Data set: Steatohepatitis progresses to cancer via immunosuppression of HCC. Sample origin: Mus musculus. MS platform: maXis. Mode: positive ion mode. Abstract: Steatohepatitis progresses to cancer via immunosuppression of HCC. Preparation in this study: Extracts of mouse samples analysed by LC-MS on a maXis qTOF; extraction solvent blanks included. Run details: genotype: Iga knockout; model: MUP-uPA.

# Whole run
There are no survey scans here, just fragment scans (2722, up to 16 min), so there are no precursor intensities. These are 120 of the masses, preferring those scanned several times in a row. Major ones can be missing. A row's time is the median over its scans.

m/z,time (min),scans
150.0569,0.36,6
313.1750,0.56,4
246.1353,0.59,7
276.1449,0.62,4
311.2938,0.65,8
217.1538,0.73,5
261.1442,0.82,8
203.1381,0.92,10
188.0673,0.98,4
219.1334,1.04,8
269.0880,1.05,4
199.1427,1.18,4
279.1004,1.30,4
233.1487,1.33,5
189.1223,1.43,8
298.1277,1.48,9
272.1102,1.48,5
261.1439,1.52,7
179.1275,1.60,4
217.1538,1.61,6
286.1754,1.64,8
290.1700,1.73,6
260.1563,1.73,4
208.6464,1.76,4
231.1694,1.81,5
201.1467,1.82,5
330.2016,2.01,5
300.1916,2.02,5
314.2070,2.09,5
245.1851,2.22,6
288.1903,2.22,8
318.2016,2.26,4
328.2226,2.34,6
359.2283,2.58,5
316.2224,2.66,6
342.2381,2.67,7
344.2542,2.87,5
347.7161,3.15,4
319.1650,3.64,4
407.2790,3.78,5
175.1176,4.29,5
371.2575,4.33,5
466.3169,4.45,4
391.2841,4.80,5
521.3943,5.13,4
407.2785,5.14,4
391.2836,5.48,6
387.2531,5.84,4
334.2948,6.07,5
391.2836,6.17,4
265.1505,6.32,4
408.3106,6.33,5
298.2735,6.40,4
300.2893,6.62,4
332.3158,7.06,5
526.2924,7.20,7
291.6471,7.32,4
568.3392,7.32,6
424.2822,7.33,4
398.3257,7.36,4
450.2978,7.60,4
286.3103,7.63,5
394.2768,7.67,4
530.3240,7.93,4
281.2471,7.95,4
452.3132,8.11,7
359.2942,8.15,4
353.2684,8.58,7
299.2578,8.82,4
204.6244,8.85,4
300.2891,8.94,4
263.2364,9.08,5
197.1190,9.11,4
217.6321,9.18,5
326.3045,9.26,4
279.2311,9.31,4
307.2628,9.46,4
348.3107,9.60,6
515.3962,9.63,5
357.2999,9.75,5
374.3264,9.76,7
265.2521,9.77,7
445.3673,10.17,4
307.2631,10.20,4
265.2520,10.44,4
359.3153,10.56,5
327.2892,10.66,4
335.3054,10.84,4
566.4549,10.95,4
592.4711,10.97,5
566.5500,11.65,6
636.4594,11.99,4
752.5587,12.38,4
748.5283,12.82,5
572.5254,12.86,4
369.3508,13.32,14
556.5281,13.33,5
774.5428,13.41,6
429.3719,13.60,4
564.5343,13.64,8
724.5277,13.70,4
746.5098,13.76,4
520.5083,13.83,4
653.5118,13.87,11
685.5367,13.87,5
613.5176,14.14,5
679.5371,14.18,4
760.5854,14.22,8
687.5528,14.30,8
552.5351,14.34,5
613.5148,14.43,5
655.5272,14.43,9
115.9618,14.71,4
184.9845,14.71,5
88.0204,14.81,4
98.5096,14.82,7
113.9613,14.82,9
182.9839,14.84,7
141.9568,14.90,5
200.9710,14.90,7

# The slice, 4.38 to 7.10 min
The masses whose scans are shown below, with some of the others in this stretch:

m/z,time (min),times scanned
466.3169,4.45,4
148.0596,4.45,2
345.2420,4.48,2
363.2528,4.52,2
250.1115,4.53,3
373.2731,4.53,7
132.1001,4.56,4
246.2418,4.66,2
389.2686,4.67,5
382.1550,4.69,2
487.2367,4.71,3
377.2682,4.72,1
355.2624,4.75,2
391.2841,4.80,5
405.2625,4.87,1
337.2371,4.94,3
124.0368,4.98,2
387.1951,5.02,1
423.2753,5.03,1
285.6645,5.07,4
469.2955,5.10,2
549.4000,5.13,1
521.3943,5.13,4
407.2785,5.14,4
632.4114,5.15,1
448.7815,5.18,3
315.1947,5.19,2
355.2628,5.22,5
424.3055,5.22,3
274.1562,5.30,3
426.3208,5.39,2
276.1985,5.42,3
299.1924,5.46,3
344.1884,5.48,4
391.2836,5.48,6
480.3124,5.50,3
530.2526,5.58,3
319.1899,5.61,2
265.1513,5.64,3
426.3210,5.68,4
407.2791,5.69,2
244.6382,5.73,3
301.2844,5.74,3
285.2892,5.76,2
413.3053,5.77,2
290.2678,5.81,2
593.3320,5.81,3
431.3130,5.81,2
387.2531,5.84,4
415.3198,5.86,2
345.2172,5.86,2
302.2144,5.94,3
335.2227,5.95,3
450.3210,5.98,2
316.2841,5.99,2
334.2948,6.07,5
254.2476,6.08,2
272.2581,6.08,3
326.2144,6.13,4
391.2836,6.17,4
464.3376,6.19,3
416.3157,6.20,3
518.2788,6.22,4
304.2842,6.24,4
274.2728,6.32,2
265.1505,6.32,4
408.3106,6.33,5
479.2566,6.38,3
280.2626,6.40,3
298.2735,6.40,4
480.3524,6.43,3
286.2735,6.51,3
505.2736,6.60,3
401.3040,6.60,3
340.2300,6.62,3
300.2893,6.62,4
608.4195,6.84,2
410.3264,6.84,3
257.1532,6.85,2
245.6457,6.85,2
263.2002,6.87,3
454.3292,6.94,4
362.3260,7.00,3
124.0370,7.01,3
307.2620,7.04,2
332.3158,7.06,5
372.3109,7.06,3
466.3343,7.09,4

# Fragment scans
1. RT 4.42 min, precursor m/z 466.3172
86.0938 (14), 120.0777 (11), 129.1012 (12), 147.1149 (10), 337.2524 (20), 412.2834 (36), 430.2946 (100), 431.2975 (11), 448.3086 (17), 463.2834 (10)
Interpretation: Likely formula C26H43NO6 ([M+H]+, ion C26H44NO6+). Likely class: Steroids and steroid derivatives.
Assigned peaks: m/z 337.2524 C24H33O+; m/z 412.2834 C26H38NO3+ (3 H2O lost); m/z 430.2946 C26H40NO4+ (2 H2O lost)

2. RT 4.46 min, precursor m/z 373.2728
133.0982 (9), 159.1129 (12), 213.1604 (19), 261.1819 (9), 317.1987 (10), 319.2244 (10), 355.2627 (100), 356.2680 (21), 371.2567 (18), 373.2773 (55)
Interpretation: Mass differences fit H2O to 355.2627. Candidate ion formulas, none certain: C24H37O3+ 0.87. Assuming C24H37O3+: fragment formulas: 355.2627 C24H35O2+, 319.2244 C20H31O3+. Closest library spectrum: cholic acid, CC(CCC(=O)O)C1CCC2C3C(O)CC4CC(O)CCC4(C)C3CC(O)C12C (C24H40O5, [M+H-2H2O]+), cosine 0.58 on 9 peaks; too weak to name it.

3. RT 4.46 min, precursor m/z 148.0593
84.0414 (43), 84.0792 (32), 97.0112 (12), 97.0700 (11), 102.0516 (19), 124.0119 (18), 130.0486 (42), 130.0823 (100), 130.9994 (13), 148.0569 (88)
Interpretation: Mass differences fit H2O to 130.0486. Small ions: 130.0486 C5H8NO3+. No confident formula. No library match.

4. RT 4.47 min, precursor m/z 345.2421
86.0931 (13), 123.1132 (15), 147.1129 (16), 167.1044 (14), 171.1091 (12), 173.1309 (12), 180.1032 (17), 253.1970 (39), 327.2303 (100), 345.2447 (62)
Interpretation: Mass differences fit H2O to 327.2303. No confident formula. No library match.

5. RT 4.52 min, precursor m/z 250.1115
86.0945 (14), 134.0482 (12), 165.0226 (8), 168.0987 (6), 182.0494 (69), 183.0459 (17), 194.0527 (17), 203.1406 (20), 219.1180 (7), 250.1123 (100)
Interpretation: Tentatively N-(3-methylbut-2-enyl)-2-methylsulfanyl-7H-purin-6-amine, CSc1nc(NCC=C(C)C)c2[nH]cnc2n1 (C11H15N5S, [M+H]+). A better scan would help confirm this.
Structure candidates for C11H15N5S [M+H]+, most likely first: N-(3-methylbut-2-enyl)-2-methylsulfanyl-7H-purin-6-amine, CSc1nc(NCC=C(C)C)c2[nH]cnc2n1 54%; something else 46%
Assigned peaks: m/z 165.0226 C6H5N4S+ (C5H11N lost); m/z 182.0494 C6H8N5S+ (C5H8 lost); m/z 250.1123 C11H16N5S+ (precursor)

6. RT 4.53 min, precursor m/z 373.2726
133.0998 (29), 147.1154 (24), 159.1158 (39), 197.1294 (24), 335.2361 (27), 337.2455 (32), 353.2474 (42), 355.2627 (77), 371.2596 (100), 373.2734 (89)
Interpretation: Mass differences fit H2O to 355.2627. Small ions: 159.1158 C12H15+, 147.1154 C11H15+, 133.0998 C10H13+. No confident formula. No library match.

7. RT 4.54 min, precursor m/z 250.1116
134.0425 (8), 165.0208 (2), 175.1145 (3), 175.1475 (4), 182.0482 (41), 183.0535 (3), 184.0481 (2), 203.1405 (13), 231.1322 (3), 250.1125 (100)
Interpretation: Tentatively N-(3-methylbut-2-enyl)-2-methylsulfanyl-7H-purin-6-amine, CSc1nc(NCC=C(C)C)c2[nH]cnc2n1 (C11H15N5S, [M+H]+). A better scan would help confirm this.
Structure candidates for C11H15N5S [M+H]+, most likely first: N-(3-methylbut-2-enyl)-2-methylsulfanyl-7H-purin-6-amine, CSc1nc(NCC=C(C)C)c2[nH]cnc2n1 56%; something else 44%
Assigned peaks: m/z 182.0482 C6H8N5S+ (C5H8 lost); m/z 250.1125 C11H16N5S+ (precursor)

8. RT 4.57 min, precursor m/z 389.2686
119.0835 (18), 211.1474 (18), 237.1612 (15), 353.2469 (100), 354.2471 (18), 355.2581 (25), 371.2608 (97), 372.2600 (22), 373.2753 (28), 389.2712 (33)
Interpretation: Ion formula C24H37O4+; adduct and structure open.

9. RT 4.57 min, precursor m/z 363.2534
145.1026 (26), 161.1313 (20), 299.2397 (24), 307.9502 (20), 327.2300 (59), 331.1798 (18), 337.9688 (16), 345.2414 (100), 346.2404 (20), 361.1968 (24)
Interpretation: Ion formula C22H35O4+; adduct and structure open. Much of the strong signal is not assigned to this ion.

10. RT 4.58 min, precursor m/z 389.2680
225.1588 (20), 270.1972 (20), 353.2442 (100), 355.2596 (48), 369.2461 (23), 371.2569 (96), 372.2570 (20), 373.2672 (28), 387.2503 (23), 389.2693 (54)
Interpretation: Mass differences fit H2O to 371.2569. No confident formula. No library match.

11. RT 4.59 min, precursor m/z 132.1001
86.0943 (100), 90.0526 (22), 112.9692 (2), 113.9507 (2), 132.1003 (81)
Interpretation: Mass differences fit C3H6 to 90.0526, CH2O2 to 86.0943. No confident formula. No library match.

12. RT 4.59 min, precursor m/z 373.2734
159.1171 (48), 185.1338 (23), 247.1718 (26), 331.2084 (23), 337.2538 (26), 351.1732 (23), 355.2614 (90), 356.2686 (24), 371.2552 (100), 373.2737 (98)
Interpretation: Mass differences fit H2O to 355.2614. Small ions: 159.1171 C12H15+. No confident formula. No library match.

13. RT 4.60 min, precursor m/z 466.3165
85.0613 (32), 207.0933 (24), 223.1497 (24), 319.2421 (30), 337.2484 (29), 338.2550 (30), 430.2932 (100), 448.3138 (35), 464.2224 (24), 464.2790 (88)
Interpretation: Best ion formula, uncertain: C26H44NO6+.

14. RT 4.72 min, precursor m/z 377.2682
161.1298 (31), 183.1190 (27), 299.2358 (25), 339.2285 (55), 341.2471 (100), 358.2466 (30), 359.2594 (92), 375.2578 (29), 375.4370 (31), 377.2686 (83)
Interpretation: Ion formula C23H37O4+; adduct and structure open. Much of the strong signal is not assigned to this ion.

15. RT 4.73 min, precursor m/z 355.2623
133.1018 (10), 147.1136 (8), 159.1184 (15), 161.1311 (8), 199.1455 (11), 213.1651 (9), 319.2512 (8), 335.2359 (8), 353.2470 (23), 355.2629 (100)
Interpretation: Ion formula C24H35O2+; adduct and structure open.

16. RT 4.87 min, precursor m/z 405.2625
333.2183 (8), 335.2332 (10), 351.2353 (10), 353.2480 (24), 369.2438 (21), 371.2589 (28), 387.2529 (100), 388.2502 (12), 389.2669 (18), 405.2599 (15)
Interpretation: Likely formula C24H36O5 ([M+H]+, ion C24H37O5+).

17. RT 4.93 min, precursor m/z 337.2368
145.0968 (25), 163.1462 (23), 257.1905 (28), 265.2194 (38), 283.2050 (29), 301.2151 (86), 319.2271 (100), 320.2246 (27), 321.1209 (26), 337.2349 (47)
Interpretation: Ion formula C20H33O4+; adduct and structure open.

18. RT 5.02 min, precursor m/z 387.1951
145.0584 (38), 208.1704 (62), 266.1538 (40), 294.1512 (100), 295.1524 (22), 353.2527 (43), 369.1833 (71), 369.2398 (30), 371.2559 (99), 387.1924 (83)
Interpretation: Mass differences fit H2O to 369.1833. No confident formula. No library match.

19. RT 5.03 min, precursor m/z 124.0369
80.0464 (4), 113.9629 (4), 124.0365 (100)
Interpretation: Reads as inorganic or metal-containing ion. A better scan would help confirm this.

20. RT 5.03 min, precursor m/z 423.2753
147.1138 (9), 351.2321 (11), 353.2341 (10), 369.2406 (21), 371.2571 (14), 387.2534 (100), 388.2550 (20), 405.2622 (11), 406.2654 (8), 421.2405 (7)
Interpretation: Best ion formula, uncertain: C24H39O6+.
Assigned peaks: m/z 351.2321 C24H31O2+; m/z 369.2406 C24H33O3+ (3 H2O lost); m/z 387.2534 C24H35O4+ (2 H2O lost); m/z 405.2622 C24H37O5+ (H2O lost)

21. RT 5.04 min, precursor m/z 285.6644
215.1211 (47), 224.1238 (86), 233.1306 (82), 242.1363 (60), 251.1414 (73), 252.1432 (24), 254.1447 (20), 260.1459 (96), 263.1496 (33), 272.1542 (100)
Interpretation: No confident formula. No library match.

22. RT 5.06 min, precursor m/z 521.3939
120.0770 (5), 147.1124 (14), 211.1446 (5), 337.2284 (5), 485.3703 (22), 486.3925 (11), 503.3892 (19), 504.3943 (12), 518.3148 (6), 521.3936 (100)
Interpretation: Likely formula C30H52N2O5 ([M+H]+, ion C30H53N2O5+).

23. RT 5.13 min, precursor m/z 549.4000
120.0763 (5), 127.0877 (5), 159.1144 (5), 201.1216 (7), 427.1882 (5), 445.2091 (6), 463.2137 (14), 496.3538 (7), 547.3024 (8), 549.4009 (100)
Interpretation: Best ion formula, uncertain: C30H53N4O5+. The call may need more than this one scan.

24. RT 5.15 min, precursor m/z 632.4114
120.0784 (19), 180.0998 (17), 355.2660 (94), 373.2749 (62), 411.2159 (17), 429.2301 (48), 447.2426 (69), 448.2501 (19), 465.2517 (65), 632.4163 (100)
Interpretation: Best ion formula, uncertain: C36H58NO8+. A better scan would help confirm this.

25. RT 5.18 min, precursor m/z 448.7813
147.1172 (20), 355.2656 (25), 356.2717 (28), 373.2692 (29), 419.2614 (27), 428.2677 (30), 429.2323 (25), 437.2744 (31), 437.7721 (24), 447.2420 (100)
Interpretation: No confident formula. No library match.

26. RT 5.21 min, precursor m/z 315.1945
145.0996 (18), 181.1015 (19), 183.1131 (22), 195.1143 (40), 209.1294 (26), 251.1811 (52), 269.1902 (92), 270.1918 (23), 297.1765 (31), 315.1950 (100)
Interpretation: Ion formula C20H27O3+; adduct and structure open. Much of the strong signal is not assigned to this ion.

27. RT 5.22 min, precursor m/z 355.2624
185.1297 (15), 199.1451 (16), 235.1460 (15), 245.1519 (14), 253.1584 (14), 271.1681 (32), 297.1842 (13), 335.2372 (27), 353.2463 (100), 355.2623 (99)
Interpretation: Ion formula C24H35O2+; adduct and structure open. A better scan would help confirm this.

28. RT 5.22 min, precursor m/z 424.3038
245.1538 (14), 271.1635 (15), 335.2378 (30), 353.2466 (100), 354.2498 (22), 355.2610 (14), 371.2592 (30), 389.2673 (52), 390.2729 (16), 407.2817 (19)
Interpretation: Ion formula C24H42NO5+; adduct and structure open. A better scan would help confirm this.

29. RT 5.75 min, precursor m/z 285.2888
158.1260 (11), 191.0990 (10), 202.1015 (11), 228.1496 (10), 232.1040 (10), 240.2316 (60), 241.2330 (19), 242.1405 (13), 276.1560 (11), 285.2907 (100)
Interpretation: Best ion formula, uncertain: C17H37N2O+.

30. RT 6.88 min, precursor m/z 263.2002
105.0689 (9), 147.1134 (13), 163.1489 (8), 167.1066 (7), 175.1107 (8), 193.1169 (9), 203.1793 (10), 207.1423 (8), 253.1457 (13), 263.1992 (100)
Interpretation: Ion formula C17H27O2+; adduct and structure open.

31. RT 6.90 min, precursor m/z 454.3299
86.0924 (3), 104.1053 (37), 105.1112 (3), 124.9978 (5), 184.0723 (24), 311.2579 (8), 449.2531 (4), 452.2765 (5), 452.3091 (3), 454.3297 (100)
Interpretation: Ion formula C22H49NO6P+; adduct and structure open. A better scan would help confirm this.

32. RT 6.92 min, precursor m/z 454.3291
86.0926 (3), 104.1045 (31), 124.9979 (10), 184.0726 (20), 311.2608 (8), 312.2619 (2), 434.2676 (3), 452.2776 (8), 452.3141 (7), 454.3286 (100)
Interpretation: Ion formula C22H49NO6P+; adduct and structure open. A better scan would help confirm this.

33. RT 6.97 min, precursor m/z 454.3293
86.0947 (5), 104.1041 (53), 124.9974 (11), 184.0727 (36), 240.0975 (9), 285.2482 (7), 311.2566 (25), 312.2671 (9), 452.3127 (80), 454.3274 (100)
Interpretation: Ion formula C22H49NO6P+; adduct and structure open. A better scan would help confirm this.

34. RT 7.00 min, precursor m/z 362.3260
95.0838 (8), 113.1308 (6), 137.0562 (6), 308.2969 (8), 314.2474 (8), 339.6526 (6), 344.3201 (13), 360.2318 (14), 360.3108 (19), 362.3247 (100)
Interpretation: Best ion formula, uncertain: C20H44NO4+.

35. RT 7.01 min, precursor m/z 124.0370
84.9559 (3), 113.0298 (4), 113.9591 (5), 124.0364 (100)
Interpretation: Reads as inorganic or metal-containing ion. A better scan would help confirm this.

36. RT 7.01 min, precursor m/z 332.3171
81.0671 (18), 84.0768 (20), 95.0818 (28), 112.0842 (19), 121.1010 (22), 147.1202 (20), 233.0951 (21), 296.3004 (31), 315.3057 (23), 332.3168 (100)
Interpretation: Best ion formula, uncertain: C19H42NO3+. A better scan would help confirm this. Much of the strong signal is not assigned to this ion.

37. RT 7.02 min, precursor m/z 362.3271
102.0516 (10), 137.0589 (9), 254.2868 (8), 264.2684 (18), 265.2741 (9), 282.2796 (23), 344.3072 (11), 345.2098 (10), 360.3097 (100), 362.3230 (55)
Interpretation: Best ion formula, uncertain: C20H44NO4+. A better scan would help confirm this.

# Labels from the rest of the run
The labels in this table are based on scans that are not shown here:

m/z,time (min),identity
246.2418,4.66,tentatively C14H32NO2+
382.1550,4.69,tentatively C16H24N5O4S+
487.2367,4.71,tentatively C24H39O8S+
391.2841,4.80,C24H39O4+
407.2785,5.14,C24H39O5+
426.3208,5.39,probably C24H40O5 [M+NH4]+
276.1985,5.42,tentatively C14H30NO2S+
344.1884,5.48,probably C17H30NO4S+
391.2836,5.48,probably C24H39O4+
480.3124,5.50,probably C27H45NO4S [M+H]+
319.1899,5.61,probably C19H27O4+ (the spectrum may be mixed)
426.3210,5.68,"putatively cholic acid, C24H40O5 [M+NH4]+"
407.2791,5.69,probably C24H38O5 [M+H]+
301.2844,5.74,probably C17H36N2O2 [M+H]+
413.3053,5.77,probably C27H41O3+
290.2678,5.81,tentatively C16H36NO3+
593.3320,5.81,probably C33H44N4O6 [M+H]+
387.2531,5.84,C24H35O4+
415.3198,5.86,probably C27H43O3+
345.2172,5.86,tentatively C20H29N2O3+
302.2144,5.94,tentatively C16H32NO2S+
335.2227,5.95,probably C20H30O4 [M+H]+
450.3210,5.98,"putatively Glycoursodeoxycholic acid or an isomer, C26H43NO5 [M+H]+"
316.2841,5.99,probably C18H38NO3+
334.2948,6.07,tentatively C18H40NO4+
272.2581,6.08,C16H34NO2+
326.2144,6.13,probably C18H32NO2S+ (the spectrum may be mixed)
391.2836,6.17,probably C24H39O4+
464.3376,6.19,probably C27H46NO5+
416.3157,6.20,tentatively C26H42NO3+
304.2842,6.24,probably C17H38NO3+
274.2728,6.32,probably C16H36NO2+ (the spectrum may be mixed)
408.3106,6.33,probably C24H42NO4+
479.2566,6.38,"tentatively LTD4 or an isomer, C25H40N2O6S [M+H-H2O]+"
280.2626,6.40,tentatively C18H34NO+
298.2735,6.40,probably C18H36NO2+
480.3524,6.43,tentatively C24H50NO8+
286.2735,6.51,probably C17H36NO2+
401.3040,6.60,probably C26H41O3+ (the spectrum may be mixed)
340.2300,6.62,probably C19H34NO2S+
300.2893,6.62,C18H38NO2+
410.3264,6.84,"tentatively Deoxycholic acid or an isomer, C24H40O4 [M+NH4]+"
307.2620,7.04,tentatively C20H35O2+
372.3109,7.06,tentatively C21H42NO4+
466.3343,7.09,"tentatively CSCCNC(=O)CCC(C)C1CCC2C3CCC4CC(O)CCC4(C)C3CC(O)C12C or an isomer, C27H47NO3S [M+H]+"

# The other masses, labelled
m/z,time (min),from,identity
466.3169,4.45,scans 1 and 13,probably C26H43NO6 [M+H]+
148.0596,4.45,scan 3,no label
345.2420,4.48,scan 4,no label
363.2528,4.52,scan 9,probably C22H35O4+ (the spectrum may be mixed)
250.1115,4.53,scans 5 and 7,"tentatively N-(3-methylbut-2-enyl)-2-methylsulfanyl-7H-purin-6-amine, C11H15N5S [M+H]+"
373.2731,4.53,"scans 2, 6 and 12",no label
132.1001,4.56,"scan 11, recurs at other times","no label (perhaps background, or a peak's tail)"
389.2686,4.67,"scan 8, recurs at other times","probably C24H37O4+ (perhaps background, or a peak's tail)"
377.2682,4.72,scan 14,probably C23H37O4+ (the spectrum may be mixed)
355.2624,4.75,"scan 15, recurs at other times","probably C24H35O2+ (perhaps background, or a peak's tail)"
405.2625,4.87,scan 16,probably C24H36O5 [M+H]+
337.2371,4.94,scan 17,probably C20H33O4+
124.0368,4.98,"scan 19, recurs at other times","probably an inorganic or metal-containing ion (perhaps background, or a peak's tail)"
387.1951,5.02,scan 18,no label
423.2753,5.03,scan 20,tentatively C24H39O6+
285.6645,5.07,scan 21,no label
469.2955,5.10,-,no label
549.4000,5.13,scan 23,tentatively C30H53N4O5+
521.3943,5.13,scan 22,probably C30H52N2O5 [M+H]+
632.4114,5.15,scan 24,tentatively C36H58NO8+
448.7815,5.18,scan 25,no label
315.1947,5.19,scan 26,probably C20H27O3+ (the spectrum may be mixed)
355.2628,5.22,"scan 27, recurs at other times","probably C24H35O2+ (perhaps background, or a peak's tail)"
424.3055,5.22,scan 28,probably C24H42NO5+
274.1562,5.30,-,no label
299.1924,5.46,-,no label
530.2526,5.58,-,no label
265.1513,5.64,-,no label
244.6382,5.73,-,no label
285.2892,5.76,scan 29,tentatively C17H37N2O+
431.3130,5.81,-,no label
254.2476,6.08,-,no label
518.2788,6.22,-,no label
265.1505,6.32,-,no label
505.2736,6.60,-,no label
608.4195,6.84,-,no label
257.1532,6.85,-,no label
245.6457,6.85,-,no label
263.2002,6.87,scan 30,probably C17H27O2+
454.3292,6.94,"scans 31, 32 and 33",probably C22H49NO6P+
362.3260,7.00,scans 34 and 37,tentatively C20H44NO4+
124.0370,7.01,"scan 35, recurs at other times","probably an inorganic or metal-containing ion (perhaps background, or a peak's tail)"
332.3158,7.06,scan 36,tentatively C19H42NO3+ (the spectrum may be mixed)